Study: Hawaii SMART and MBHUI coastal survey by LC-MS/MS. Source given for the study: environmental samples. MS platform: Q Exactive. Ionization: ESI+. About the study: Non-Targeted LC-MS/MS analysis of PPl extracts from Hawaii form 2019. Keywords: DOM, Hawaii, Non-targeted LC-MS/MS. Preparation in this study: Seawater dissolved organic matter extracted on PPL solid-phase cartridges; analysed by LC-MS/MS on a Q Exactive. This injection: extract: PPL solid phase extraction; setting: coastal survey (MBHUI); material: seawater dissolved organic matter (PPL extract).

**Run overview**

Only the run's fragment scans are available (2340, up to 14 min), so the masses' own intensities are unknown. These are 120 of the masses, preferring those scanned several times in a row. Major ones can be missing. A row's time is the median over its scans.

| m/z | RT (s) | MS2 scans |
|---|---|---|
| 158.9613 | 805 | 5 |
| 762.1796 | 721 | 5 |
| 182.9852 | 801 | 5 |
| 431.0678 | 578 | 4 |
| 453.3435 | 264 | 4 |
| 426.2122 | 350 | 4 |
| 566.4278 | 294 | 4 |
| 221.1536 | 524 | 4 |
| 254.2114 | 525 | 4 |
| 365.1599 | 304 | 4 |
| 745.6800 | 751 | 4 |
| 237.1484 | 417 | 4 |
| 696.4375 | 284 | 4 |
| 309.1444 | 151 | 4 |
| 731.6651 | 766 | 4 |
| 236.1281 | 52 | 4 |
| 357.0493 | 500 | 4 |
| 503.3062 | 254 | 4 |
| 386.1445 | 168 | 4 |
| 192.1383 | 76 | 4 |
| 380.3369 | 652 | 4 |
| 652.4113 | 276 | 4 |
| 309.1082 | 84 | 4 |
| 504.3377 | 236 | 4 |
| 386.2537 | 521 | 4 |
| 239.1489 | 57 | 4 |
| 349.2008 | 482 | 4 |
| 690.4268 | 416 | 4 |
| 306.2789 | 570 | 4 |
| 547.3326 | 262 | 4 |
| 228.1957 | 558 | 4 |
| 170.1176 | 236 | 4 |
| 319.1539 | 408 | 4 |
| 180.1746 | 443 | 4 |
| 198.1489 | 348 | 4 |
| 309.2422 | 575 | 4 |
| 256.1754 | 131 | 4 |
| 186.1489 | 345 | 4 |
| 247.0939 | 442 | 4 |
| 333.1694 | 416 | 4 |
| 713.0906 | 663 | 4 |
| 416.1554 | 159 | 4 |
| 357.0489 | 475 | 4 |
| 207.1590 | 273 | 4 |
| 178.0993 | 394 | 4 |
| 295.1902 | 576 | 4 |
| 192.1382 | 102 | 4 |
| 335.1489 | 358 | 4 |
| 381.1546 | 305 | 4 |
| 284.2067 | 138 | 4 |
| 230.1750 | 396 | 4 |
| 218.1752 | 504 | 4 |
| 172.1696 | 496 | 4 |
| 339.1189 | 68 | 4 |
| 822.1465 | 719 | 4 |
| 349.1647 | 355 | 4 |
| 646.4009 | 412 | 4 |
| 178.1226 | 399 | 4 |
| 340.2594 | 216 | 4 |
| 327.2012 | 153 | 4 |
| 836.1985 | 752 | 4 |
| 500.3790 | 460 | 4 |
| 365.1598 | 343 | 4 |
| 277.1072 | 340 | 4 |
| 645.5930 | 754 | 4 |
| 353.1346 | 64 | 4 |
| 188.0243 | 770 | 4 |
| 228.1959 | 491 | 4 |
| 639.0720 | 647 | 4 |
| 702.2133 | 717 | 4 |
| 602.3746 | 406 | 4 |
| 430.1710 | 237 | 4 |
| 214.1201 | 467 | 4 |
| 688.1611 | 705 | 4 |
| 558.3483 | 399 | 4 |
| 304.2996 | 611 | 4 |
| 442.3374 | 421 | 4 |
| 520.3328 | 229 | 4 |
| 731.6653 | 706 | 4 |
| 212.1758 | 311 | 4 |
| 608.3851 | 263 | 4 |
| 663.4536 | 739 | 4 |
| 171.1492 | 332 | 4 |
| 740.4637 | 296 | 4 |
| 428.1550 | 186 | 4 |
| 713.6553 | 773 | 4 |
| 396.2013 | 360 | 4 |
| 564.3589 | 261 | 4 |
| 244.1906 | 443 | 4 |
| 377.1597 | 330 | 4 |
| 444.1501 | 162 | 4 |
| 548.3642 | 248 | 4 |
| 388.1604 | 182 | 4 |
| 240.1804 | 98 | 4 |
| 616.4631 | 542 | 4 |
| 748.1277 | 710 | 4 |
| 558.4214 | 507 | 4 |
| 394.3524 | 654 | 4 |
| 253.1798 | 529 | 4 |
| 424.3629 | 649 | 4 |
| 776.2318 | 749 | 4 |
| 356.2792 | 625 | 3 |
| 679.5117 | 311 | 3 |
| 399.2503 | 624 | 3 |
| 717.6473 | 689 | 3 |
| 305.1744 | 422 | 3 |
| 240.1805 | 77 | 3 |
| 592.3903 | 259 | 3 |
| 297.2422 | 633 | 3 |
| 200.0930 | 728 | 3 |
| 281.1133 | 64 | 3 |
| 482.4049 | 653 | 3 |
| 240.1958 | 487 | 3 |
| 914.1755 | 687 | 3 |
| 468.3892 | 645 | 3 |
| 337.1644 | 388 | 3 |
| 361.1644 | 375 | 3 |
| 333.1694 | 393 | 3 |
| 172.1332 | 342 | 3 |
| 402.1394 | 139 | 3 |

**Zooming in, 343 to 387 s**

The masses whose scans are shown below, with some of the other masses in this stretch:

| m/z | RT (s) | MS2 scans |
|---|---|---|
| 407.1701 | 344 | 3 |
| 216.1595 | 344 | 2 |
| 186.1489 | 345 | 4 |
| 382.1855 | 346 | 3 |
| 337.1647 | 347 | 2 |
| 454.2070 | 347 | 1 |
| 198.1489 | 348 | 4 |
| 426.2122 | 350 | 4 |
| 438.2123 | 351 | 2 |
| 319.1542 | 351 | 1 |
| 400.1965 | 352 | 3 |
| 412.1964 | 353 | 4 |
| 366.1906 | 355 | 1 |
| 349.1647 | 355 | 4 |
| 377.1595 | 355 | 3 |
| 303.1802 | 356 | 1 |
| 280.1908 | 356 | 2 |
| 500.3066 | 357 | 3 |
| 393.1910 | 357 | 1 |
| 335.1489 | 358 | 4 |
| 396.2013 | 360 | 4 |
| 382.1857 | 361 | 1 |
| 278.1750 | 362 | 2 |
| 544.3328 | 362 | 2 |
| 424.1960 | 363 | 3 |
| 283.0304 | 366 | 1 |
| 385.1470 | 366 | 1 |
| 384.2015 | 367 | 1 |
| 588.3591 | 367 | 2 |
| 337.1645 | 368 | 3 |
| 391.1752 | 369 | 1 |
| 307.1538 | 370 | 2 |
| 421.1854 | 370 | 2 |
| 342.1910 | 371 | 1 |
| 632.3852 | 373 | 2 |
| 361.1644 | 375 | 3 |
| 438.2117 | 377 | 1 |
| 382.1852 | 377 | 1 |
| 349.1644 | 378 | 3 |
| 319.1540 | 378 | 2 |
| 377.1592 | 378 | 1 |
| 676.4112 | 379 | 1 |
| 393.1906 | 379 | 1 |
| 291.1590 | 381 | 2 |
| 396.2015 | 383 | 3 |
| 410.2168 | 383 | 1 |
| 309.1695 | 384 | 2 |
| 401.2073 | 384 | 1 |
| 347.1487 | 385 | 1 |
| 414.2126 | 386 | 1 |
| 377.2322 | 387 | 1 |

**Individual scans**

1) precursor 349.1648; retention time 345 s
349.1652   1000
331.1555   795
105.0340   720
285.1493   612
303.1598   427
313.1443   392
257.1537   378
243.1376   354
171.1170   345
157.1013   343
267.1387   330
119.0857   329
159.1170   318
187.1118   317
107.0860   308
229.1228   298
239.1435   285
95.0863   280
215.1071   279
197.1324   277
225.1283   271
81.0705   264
Likely formula C19H24O6 ([M+H]+, ion C19H25O6+). Confidence 0.79.
Peaks:
  81.0705: C6H9+
  95.0863: C7H11+
  105.0340: C7H5O+
  107.0860: C8H11+
  119.0857: C9H11+
  157.1013: C12H13+ (C7H12O6 lost)
  159.1170: C12H15+ (C7H10O6 lost)
  171.1170: C13H15+ (C6H10O6 lost)
  187.1118: C13H15O+ (C6H10O5 lost)
  197.1324: C15H17+ (C4H8O6 lost)
  215.1071: C14H15O2+ (C5H10O4 lost)
  225.1283: C16H17O+ (C3H8O5 lost)
  229.1228: C15H17O2+ (C4H8O4 lost)
  239.1435: C17H19O+ (C2H6O5 lost)
  243.1376: C16H19O2+ (C3H6O4 lost)
  257.1537: C17H21O2+ (C2H4O4 lost)
  267.1387: C18H19O2+
  285.1493: C18H21O3+ (CH2O2 + H2O lost)
  303.1598: C18H23O4+ (CH2O2 lost)
  313.1443: C19H21O4+ (2 H2O lost)
  331.1555: C19H23O5+ (H2O lost)
  349.1652: precursor

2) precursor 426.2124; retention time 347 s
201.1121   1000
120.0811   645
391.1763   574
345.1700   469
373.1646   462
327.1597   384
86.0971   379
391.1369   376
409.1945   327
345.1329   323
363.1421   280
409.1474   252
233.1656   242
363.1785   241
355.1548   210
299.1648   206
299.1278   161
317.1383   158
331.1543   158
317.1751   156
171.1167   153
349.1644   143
Composition C21H32NO8+; not identified further. Confidence 0.98.
Peaks:
  171.1167: C13H15+
  201.1121: C10H17O4+
  299.1278: C18H19O4+
  299.1648: C19H23O3+
  317.1383: C18H21O5+
  317.1751: C19H25O4+ (C2H7NO4 lost)
  327.1597: C20H23O4+
  331.1543: C19H23O5+
  345.1700: C20H25O5+
  349.1644: C19H25O6+ (C2H7NO2 lost)
  355.1548: C21H23O5+
  373.1646: C21H25O6+ (2 H2O + NH3 lost)
  391.1763: C21H27O7+ (H2O + NH3 lost)

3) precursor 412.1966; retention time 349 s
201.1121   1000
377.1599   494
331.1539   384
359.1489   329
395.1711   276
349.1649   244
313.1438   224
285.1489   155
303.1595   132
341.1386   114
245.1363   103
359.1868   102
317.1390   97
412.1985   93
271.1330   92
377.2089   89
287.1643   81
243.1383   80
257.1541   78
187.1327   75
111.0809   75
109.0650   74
Likely formula C20H26O8 ([M+NH4]+, ion C20H30NO8+). Confidence 0.98.
Peaks:
  109.0650: C7H9O+
  111.0809: C7H11O+
  187.1327: C10H19O3+
  201.1121: C10H17O4+
  243.1383: C16H19O2+ (C4H11NO6 lost)
  257.1541: C17H21O2+ (C3H9NO6 lost)
  271.1330: C17H19O3+
  285.1489: C18H21O3+
  287.1643: C18H23O3+ (C2H7NO5 lost)
  303.1595: C18H23O4+ (C2H7NO4 lost)
  313.1438: C19H21O4+
  317.1390: C18H21O5+
  331.1539: C19H23O5+
  341.1386: C20H21O5+
  349.1649: C19H25O6+ (CH5NO2 lost)
  359.1489: C20H23O6+ (2 H2O + NH3 lost)
  377.1599: C20H25O7+ (H2O + NH3 lost)
  395.1711: C20H27O8+ (NH3 lost)
  412.1985: precursor

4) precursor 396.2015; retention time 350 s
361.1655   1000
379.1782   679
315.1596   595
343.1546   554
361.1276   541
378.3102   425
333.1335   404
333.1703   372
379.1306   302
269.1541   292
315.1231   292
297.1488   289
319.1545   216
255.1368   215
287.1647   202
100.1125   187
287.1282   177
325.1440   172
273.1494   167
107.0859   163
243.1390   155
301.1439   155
Likely formula C20H26O7 ([M+NH4]+, ion C20H30NO7+). Confidence 0.95.
Peaks:
  107.0859: C8H11+
  243.1390: C16H19O2+ (C4H11NO5 lost)
  269.1541: C18H21O2+
  273.1494: C17H21O3+ (C3H9NO4 lost)
  287.1282: C17H19O4+
  287.1647: C18H23O3+ (C2H7NO4 lost)
  297.1488: C19H21O3+
  301.1439: C18H21O4+
  315.1231: C18H19O5+
  315.1596: C19H23O4+
  319.1545: C18H23O5+ (C2H7NO2 lost)
  325.1440: C20H21O4+
  333.1335: C18H21O6+
  333.1703: C19H25O5+ (CH5NO2 lost)
  343.1546: C20H23O5+ (2 H2O + NH3 lost)
  361.1655: C20H25O6+ (H2O + NH3 lost)

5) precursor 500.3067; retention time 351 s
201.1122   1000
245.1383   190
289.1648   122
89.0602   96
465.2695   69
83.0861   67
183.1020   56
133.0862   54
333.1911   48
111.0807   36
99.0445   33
Likely formula C22H42O11 ([M+NH4]+, ion C22H46NO11+). Confidence 0.97.
Peaks:
  83.0861: C6H11+
  89.0602: C4H9O2+
  133.0862: C6H13O3+
  183.1020: C10H15O3+
  201.1122: C10H17O4+
  245.1383: C12H21O5+
  465.2695: C22H41O10+ (H2O + NH3 lost)

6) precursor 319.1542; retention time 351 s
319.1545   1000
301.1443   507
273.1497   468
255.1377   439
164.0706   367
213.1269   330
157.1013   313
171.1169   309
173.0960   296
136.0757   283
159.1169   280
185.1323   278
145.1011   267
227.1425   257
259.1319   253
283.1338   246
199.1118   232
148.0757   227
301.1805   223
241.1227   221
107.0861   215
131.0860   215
Composition C18H23O5+; not identified further. Confidence 1.00.
Peaks:
  107.0861: C8H11+
  131.0860: C10H11+ (C8H12O5 lost)
  145.1011: C11H13+ (C7H10O5 lost)
  157.1013: C12H13+ (C6H10O5 lost)
  159.1169: C12H15+ (C6H8O5 lost)
  171.1169: C13H15+ (C5H8O5 lost)
  173.0960: C12H13O+ (C6H10O4 lost)
  185.1323: C14H17+ (C4H6O5 lost)
  199.1118: C14H15O+ (C4H8O4 lost)
  241.1227: C16H17O2+ (C2H6O3 lost)
  255.1377: C17H19O2+ (CH2O2 + H2O lost)
  273.1497: C17H21O3+ (CH2O2 lost)
  283.1338: C18H19O3+ (2 H2O lost)
  301.1443: C18H21O4+ (H2O lost)
  319.1545: precursor

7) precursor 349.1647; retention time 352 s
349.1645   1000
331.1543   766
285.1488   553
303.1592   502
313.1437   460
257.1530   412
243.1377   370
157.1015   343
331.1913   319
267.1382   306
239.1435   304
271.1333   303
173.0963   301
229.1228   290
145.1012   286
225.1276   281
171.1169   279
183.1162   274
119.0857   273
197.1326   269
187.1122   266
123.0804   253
Composition C19H25O6+; not identified further. Confidence 1.00.
Peaks:
  119.0857: C9H11+
  123.0804: C8H11O+
  145.1012: C11H13+
  157.1015: C12H13+ (C7H12O6 lost)
  171.1169: C13H15+ (C6H10O6 lost)
  173.0963: C12H13O+ (C7H12O5 lost)
  187.1122: C13H15O+ (C6H10O5 lost)
  197.1326: C15H17+ (C4H8O6 lost)
  225.1276: C16H17O+ (C3H8O5 lost)
  229.1228: C15H17O2+ (C4H8O4 lost)
  239.1435: C17H19O+ (C2H6O5 lost)
  243.1377: C16H19O2+ (C3H6O4 lost)
  267.1382: C18H19O2+
  271.1333: C17H19O3+ (C2H6O3 lost)
  285.1488: C18H21O3+ (CH2O2 + H2O lost)
  303.1592: C18H23O4+ (CH2O2 lost)
  313.1437: C19H21O4+ (2 H2O lost)
  331.1543: C19H23O5+ (H2O lost)
  349.1645: precursor

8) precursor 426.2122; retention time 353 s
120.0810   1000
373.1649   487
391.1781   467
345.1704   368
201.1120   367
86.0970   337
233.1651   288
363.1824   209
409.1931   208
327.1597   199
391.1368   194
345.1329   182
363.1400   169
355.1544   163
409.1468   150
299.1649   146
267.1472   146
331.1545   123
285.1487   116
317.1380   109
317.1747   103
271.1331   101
Composition C21H32NO8+; not identified further. Confidence 0.98.
Peaks:
  201.1120: C10H17O4+
  267.1472: C14H21NO4+•
  285.1487: C18H21O3+
  299.1649: C19H23O3+
  317.1747: C19H25O4+ (C2H7NO4 lost)
  327.1597: C20H23O4+
  331.1545: C19H23O5+
  345.1704: C20H25O5+
  355.1544: C21H23O5+
  373.1649: C21H25O6+ (2 H2O + NH3 lost)

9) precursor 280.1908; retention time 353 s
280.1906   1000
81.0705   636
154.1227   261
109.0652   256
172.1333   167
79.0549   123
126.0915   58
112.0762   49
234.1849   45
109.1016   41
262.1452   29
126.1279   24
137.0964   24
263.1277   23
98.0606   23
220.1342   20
Composition C16H26NO3+; not identified further. Confidence 0.99.
Peaks:
  79.0549: C6H7+
  81.0705: C6H9+ (C10H17NO3 lost)
  109.0652: C7H9O+ (C9H17NO2 lost)
  109.1016: C8H13+ (C8H13NO3 lost)
  112.0762: C6H10NO+ (C10H16O2 lost)
  126.0915: C7H12NO+ (C9H14O2 lost)
  154.1227: C9H16NO+ (C7H10O2 lost)
  172.1333: C9H18NO2+ (C7H8O lost)
  234.1849: C15H24NO+ (CH2O2 lost)
  280.1906: precursor

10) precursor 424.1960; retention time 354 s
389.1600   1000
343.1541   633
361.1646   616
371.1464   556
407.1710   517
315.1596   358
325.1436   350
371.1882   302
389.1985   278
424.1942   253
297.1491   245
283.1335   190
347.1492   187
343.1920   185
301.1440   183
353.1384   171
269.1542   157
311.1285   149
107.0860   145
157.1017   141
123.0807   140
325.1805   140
Likely formula C21H26O8 ([M+NH4]+, ion C21H30NO8+). Confidence 0.91.
Peaks:
  107.0860: C8H11+
  123.0807: C8H11O+
  157.1017: C12H13+
  269.1542: C18H21O2+ (C3H9NO6 lost)
  283.1335: C18H19O3+
  297.1491: C19H21O3+
  301.1440: C18H21O4+ (C3H9NO4 lost)
  311.1285: C19H19O4+
  315.1596: C19H23O4+ (C2H7NO4 lost)
  325.1436: C20H21O4+
  343.1541: C20H23O5+
  347.1492: C19H23O6+ (C2H7NO2 lost)
  353.1384: C21H21O5+
  361.1646: C20H25O6+ (CH5NO2 lost)
  389.1600: C21H25O7+ (H2O + NH3 lost)
  407.1710: C21H27O8+ (NH3 lost)
  424.1942: precursor

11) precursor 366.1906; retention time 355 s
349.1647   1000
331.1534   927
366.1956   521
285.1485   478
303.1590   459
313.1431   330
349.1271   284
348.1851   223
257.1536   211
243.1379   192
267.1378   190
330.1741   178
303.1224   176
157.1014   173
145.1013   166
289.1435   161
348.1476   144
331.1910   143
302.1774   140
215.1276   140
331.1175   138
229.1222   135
Comes out with scan 1, and together they fit one molecule, C19H24O6, as [M+H]+ there and [M+NH4]+ here. Going by this scan only: Precursor loses NH3 to 349.1647, H2O + NH3 to 331.1534. Low-mass fragments fit 157.1014 C12H13+, 145.1013 C11H13+.

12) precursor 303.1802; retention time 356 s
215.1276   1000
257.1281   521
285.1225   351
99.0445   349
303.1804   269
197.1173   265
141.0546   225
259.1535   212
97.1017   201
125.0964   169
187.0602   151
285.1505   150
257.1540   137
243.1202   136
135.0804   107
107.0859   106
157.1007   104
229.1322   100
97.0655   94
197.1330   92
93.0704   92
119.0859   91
[M+H]+ of C15H26O6; best candidate, uncertain: Tributyrin (C4:0), CCCC(=O)OCC(COC(=O)CCC)OC(=O)CCC. Confidence 0.61.
Peaks:
  93.0704: C7H9+
  97.0655: C6H9O+
  97.1017: C7H13+
  99.0445: C5H7O2+
  107.0859: C8H11+ (C7H16O6 lost)
  119.0859: C9H11+
  125.0964: C8H13O+ (C7H14O5 lost)
  135.0804: C9H11O+
  141.0546: C7H9O3+ (C8H18O3 lost)
  157.1007: C12H13+
  187.0602: C8H11O5+ (C7H16O lost)
  197.1173: C11H17O3+ (C4H10O3 lost)
  215.1276: C11H19O4+ (C4H8O2 lost)
  303.1804: precursor
Possible structures for C15H26O6 [M+H]+ (probability):
  Tributyrin (C4:0), CCCC(=O)OCC(COC(=O)CCC)OC(=O)CCC (61%)
  2,3-bis(2-methylpropanoyloxy)propyl 2-methylpropanoate, CC(C)C(=O)OCC(COC(=O)C(C)C)OC(=O)C(C)C (7%)
  propyl 3,4-di(butanoyloxy)butanoate, CCCOC(=O)CC(COC(=O)CCC)OC(=O)CCC (3%)
  something else (29%)

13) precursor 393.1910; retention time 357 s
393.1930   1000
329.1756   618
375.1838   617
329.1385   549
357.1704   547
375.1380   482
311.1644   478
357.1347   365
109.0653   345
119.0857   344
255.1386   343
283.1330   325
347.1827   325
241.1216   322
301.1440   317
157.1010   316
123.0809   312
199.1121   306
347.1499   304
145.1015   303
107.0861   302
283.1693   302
Likely formula C21H28O7 ([M+H]+, ion C21H29O7+). Confidence 0.86.
Peaks:
  107.0861: C8H11+
  109.0653: C7H9O+
  119.0857: C9H11+
  123.0809: C8H11O+
  145.1015: C11H13+
  157.1010: C12H13+
  199.1121: C14H15O+ (C7H14O6 lost)
  255.1386: C17H19O2+ (C4H10O5 lost)
  283.1330: C18H19O3+
  283.1693: C19H23O2+ (C2H6O5 lost)
  301.1440: C18H21O4+ (C3H8O3 lost)
  311.1644: C20H23O3+
  329.1385: C19H21O5+
  329.1756: C20H25O4+ (CH2O2 + H2O lost)
  347.1499: C19H23O6+ (C2H6O lost)
  357.1704: C21H25O5+ (2 H2O lost)
  393.1930: precursor

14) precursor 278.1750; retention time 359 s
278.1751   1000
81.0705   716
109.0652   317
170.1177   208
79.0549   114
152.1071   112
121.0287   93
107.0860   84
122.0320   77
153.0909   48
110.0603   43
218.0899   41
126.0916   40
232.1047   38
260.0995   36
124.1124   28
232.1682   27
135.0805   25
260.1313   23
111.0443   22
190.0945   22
Composition C16H24NO3+; not identified further. Confidence 1.00.
Peaks:
  79.0549: C6H7+ (C10H17NO3 lost)
  81.0705: C6H9+ (C10H15NO3 lost)
  107.0860: C8H11+ (C8H13NO3 lost)
  109.0652: C7H9O+ (C9H15NO2 lost)
  110.0603: C6H8NO+ (C10H16O2 lost)
  121.0287: C7H5O2+ (C9H19NO lost)
  126.0916: C7H12NO+ (C9H12O2 lost)
  152.1071: C9H14NO+ (C7H10O2 lost)
  153.0909: C9H13O2+ (C7H11NO lost)
  170.1177: C9H16NO2+ (C7H8O lost)
  278.1751: precursor

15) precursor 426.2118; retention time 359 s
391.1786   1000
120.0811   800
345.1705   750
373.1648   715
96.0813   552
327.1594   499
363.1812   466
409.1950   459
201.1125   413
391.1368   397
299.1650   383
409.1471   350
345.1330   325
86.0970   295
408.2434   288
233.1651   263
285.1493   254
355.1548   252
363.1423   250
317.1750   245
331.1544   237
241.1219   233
Composition C21H32NO8+; not identified further. Confidence 0.98.
Peaks:
  201.1125: C10H17O4+
  285.1493: C18H21O3+
  299.1650: C19H23O3+
  317.1750: C19H25O4+ (C2H7NO4 lost)
  327.1594: C20H23O4+
  331.1544: C19H23O5+
  345.1705: C20H25O5+
  355.1548: C21H23O5+
  363.1812: C20H27O6+ (CH5NO2 lost)
  373.1648: C21H25O6+ (2 H2O + NH3 lost)

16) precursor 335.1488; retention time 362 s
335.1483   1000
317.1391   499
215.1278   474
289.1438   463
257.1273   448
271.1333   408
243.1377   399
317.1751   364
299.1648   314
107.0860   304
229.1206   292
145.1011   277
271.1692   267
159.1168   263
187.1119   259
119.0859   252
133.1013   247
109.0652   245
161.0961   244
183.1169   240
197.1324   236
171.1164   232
Likely formula C18H22O6 ([M+H]+, ion C18H23O6+). Confidence 0.84.
Peaks:
  107.0860: C8H11+
  109.0652: C7H9O+
  119.0859: C9H11+
  133.1013: C10H13+
  145.1011: C11H13+ (C7H10O6 lost)
  159.1168: C12H15+ (C6H8O6 lost)
  161.0961: C11H13O+ (C7H10O5 lost)
  171.1164: C13H15+ (C5H8O6 lost)
  183.1169: C14H15+ (C4H8O6 lost)
  187.1119: C13H15O+ (C5H8O5 lost)
  197.1324: C15H17+ (C3H6O6 lost)
  215.1278: C11H19O4+ (C7H4O2 lost)
  243.1377: C16H19O2+ (C2H4O4 lost)
  271.1333: C17H19O3+ (CH2O2 + H2O lost)
  289.1438: C17H21O4+ (CH2O2 lost)
  317.1391: C18H21O5+ (H2O lost)
  335.1483: precursor

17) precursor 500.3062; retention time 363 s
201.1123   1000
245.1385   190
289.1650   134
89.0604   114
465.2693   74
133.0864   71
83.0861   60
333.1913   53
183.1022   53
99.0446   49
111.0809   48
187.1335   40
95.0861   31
Likely formula C22H42O11 ([M+NH4]+, ion C22H46NO11+). Confidence 0.85.
Peaks:
  83.0861: C6H11+
  89.0604: C4H9O2+
  99.0446: C5H7O2+
  111.0809: C7H11O+
  133.0864: C6H13O3+
  183.1022: C10H15O3+
  201.1123: C10H17O4+
  245.1385: C12H21O5+
  465.2693: C22H41O10+ (H2O + NH3 lost)

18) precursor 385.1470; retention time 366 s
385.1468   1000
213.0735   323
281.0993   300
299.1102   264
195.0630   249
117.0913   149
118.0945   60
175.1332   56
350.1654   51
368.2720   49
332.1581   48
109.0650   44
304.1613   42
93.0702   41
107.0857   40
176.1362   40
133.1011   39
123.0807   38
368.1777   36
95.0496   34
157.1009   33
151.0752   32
Likely formula C16H26O9 ([M+Na]+, ion C16H26NaO9+). Confidence 0.96.
Peaks:
  93.0702: C7H9+
  95.0496: C6H7O+
  107.0857: C8H11+
  109.0650: C7H9O+
  117.0913: C6H13O2+
  123.0807: C8H11O+
  133.1011: C10H13+
  151.0752: C9H11O2+
  157.1009: C12H13+
  175.1332: C9H19O3+
  195.0630: C8H12NaO4+ (C8H14O5 lost)
  213.0735: C8H14NaO5+ (C8H12O4 lost)
  281.0993: C12H18NaO6+ (C4H8O3 lost)
  299.1102: C12H20NaO7+ (C4H6O2 lost)
  385.1468: precursor
Possible structures for C16H26O9 [M+Na]+ (probability):
  CC(O)CC(=O)OC(C)CC(=O)OC(C)CC(=O)OC(C)CC(=O)O (46%)
  CCC(O)C(=O)OC(CC)C(=O)OC(CC)C(=O)OC(CC)C(=O)O (4%)
  something else (50%)

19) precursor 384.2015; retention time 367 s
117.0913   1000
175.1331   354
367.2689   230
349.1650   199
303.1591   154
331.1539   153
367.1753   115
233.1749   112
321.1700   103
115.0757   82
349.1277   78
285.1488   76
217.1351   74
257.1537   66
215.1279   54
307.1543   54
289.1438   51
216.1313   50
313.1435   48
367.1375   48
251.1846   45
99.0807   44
Likely formula C19H26O7 ([M+NH4]+, ion C19H30NO7+). Confidence 0.97.
Peaks:
  99.0807: C6H11O+
  115.0757: C6H11O2+
  117.0913: C6H13O2+
  175.1331: C9H19O3+
  215.1279: C11H19O4+ (C8H11NO3 lost)
  233.1749: C12H25O4+ (C7H5NO3 lost)
  257.1537: C17H21O2+
  285.1488: C18H21O3+
  289.1438: C17H21O4+
  303.1591: C18H23O4+
  307.1543: C17H23O5+ (C2H7NO2 lost)
  313.1435: C19H21O4+
  321.1700: C18H25O5+ (CH5NO2 lost)
  331.1539: C19H23O5+ (2 H2O + NH3 lost)
  349.1650: C19H25O6+ (H2O + NH3 lost)
  367.1753: C19H27O7+ (NH3 lost)

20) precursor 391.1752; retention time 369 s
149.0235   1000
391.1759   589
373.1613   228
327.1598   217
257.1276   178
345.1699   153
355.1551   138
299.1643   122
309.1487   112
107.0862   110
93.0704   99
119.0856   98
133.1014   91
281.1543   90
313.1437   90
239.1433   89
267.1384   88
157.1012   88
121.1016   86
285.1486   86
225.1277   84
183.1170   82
Likely formula C21H26O7 ([M+H]+, ion C21H27O7+). Confidence 0.79.
Peaks:
  93.0704: C7H9+
  107.0862: C8H11+
  119.0856: C9H11+
  121.1016: C9H13+
  133.1014: C10H13+
  149.0235: C8H5O3+
  157.1012: C12H13+
  183.1170: C14H15+
  225.1277: C16H17O+ (C5H10O6 lost)
  239.1433: C17H19O+ (C4H8O6 lost)
  267.1384: C18H19O2+ (C3H8O5 lost)
  281.1543: C19H21O2+ (C2H6O5 lost)
  285.1486: C18H21O3+ (C3H6O4 lost)
  299.1643: C19H23O3+ (C2H4O4 lost)
  309.1487: C20H21O3+
  313.1437: C19H21O4+ (C2H6O3 lost)
  327.1598: C20H23O4+ (CH2O2 + H2O lost)
  345.1699: C20H25O5+ (CH2O2 lost)
  355.1551: C21H23O5+ (2 H2O lost)
  391.1759: precursor

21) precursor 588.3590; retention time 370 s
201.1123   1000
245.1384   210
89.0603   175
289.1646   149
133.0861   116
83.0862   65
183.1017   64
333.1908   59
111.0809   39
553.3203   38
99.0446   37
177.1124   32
Likely formula C26H50O13 ([M+NH4]+, ion C26H54NO13+). Confidence 0.99. Likely class: Fatty Acyls.
Peaks:
  83.0862: C6H11+
  89.0603: C4H9O2+
  133.0861: C6H13O3+
  183.1017: C10H15O3+
  201.1123: C10H17O4+
  245.1384: C12H21O5+
  289.1646: C14H25O6+
Possible structures for C26H50O13 [M+NH4]+ (probability):
  O=C(CCCCCCC(=O)OCCOCCOCCOCCOCCO)OCCOCCOCCOCCO (in silico) (19%)
  something else (81%)

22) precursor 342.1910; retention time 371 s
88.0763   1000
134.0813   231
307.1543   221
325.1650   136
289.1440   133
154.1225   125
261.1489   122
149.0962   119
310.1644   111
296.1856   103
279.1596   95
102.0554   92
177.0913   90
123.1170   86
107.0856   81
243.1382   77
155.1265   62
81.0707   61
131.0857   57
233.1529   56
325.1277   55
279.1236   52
Composition C17H28NO6+; not identified further. Confidence 0.99.
Peaks:
  81.0707: C6H9+
  88.0763: C4H10NO+
  102.0554: C4H8NO2+
  107.0856: C8H11+
  123.1170: C9H15+
  131.0857: C10H11+
  134.0813: C5H12NO3+
  149.0962: C10H13O+ (C7H15NO5 lost)
  154.1225: C9H16NO+ (C8H12O5 lost)
  177.0913: C11H13O2+ (C6H15NO4 lost)
  243.1382: C16H19O2+
  261.1489: C16H21O3+
  279.1236: C15H19O5+
  279.1596: C16H23O4+ (CH5NO2 lost)
  289.1440: C17H21O4+ (2 H2O + NH3 lost)
  296.1856: C16H26NO4+ (CH2O2 lost)
  307.1543: C17H23O5+ (H2O + NH3 lost)
  325.1650: C17H25O6+ (NH3 lost)

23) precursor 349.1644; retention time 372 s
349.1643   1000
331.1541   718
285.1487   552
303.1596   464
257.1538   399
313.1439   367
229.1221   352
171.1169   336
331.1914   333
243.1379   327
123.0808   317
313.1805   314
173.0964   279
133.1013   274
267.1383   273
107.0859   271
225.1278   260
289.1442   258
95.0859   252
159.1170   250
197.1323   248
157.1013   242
Composition C19H25O6+; not identified further. Confidence 1.00.
Peaks:
  95.0859: C7H11+
  107.0859: C8H11+
  123.0808: C8H11O+
  133.1013: C10H13+
  157.1013: C12H13+ (C7H12O6 lost)
  159.1170: C12H15+ (C7H10O6 lost)
  171.1169: C13H15+ (C6H10O6 lost)
  173.0964: C12H13O+ (C7H12O5 lost)
  197.1323: C15H17+ (C4H8O6 lost)
  225.1278: C16H17O+ (C3H8O5 lost)
  229.1221: C15H17O2+ (C4H8O4 lost)
  243.1379: C16H19O2+ (C3H6O4 lost)
  257.1538: C17H21O2+ (C2H4O4 lost)
  267.1383: C18H19O2+
  285.1487: C18H21O3+ (CH2O2 + H2O lost)
  289.1442: C17H21O4+ (C2H4O2 lost)
  303.1596: C18H23O4+ (CH2O2 lost)
  313.1439: C19H21O4+ (2 H2O lost)
  331.1541: C19H23O5+ (H2O lost)
  349.1643: precursor

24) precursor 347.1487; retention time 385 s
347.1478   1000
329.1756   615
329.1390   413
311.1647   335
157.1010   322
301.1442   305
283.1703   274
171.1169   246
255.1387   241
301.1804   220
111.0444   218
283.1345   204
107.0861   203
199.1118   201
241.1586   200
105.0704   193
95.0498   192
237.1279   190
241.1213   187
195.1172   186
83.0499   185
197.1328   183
Likely formula C19H22O6 ([M+H]+, ion C19H23O6+). Confidence 0.88.
Peaks:
  83.0499: C5H7O+
  95.0498: C6H7O+
  105.0704: C8H9+
  107.0861: C8H11+
  111.0444: C6H7O2+
  157.1010: C12H13+ (C7H10O6 lost)
  171.1169: C13H15+ (C6H8O6 lost)
  195.1172: C15H15+ (C4H8O6 lost)
  197.1328: C15H17+ (C4H6O6 lost)
  199.1118: C14H15O+ (C5H8O5 lost)
  237.1279: C17H17O+ (C2H6O5 lost)
  241.1586: C17H21O+ (C2H2O5 lost)
  255.1387: C17H19O2+ (C2H4O4 lost)
  283.1345: C18H19O3+ (CH2O2 + H2O lost)
  301.1442: C18H21O4+ (CH2O2 lost)
  329.1390: C19H21O5+ (H2O lost)
  347.1478: precursor

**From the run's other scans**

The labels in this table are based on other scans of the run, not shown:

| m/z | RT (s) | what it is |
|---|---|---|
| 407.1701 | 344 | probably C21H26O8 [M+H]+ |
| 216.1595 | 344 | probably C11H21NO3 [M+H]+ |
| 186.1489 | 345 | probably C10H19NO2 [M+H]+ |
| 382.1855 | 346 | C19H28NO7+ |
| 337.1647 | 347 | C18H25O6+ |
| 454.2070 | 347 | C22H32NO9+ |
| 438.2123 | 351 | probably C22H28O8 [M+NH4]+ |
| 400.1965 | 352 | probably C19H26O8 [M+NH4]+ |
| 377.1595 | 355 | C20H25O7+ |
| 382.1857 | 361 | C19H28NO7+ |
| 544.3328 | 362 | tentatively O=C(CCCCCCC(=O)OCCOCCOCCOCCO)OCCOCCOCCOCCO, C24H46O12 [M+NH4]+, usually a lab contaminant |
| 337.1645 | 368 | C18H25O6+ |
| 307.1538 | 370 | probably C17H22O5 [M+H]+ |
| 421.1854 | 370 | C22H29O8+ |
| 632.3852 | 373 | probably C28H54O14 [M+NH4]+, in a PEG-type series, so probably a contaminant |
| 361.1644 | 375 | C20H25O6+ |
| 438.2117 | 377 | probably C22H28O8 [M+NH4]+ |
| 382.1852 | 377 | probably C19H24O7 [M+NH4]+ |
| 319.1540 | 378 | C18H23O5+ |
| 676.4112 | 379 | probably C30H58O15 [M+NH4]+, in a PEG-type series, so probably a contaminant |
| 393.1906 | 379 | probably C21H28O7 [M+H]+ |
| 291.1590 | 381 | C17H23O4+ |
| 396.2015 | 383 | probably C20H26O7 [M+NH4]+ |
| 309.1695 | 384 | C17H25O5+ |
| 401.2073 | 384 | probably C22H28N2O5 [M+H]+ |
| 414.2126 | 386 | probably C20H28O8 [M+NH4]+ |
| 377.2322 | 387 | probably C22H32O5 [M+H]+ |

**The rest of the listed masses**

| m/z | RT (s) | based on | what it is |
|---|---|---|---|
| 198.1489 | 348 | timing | probably [M+H-H2O]+ of the molecule that gives 216.1595 (C11H21NO3) |
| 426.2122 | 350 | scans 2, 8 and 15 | C21H32NO8+ |
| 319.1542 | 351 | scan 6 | C18H23O5+ |
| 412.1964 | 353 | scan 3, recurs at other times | probably C20H26O8 [M+NH4]+ (perhaps background, or a peak's tail) |
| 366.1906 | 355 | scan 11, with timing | probably [M+NH4]+ of the molecule that gives 349.1647 (C19H24O6) |
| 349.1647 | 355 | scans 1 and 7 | probably C19H24O6 [M+H]+ |
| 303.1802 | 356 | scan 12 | tentatively Tributyrin (C4:0), C15H26O6 [M+H]+ |
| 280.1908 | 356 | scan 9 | C16H26NO3+ |
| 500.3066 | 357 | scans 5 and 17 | probably C22H42O11 [M+NH4]+, in a PEG-type series, so probably a contaminant |
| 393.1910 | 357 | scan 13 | probably C21H28O7 [M+H]+ |
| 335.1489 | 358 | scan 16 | probably C18H22O6 [M+H]+ |
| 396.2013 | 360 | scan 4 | probably C20H26O7 [M+NH4]+ |
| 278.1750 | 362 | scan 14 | C16H24NO3+ |
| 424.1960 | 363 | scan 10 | probably C21H26O8 [M+NH4]+ |
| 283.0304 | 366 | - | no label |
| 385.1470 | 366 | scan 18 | probably C16H26O9 [M+Na]+ |
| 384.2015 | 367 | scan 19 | probably C19H26O7 [M+NH4]+ |
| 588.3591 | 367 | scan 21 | probably C26H50O13 [M+NH4]+, in a PEG-type series, so probably a contaminant |
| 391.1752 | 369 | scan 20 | probably C21H26O7 [M+H]+ |
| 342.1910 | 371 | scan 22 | C17H28NO6+ |
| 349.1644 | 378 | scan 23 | C19H25O6+ |
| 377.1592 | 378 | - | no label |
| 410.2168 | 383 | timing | probably [M+NH4]+ of the molecule that gives 393.1906 (C21H28O7) |
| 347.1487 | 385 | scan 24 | probably C19H22O6 [M+H]+ |

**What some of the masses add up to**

- At 344 s, 2 masses probably come from one molecule, C11H21NO3: 216.1595 [M+H]+ and 198.1489 [M+H-H2O]+.
- At 355 s, 2 masses probably come from one molecule, C19H24O6: 349.1647 [M+H]+ and 366.1906 [M+NH4]+.
- At 379 s, 2 masses probably come from one molecule, C21H28O7: 393.1906 [M+H]+ and 410.2168 [M+NH4]+.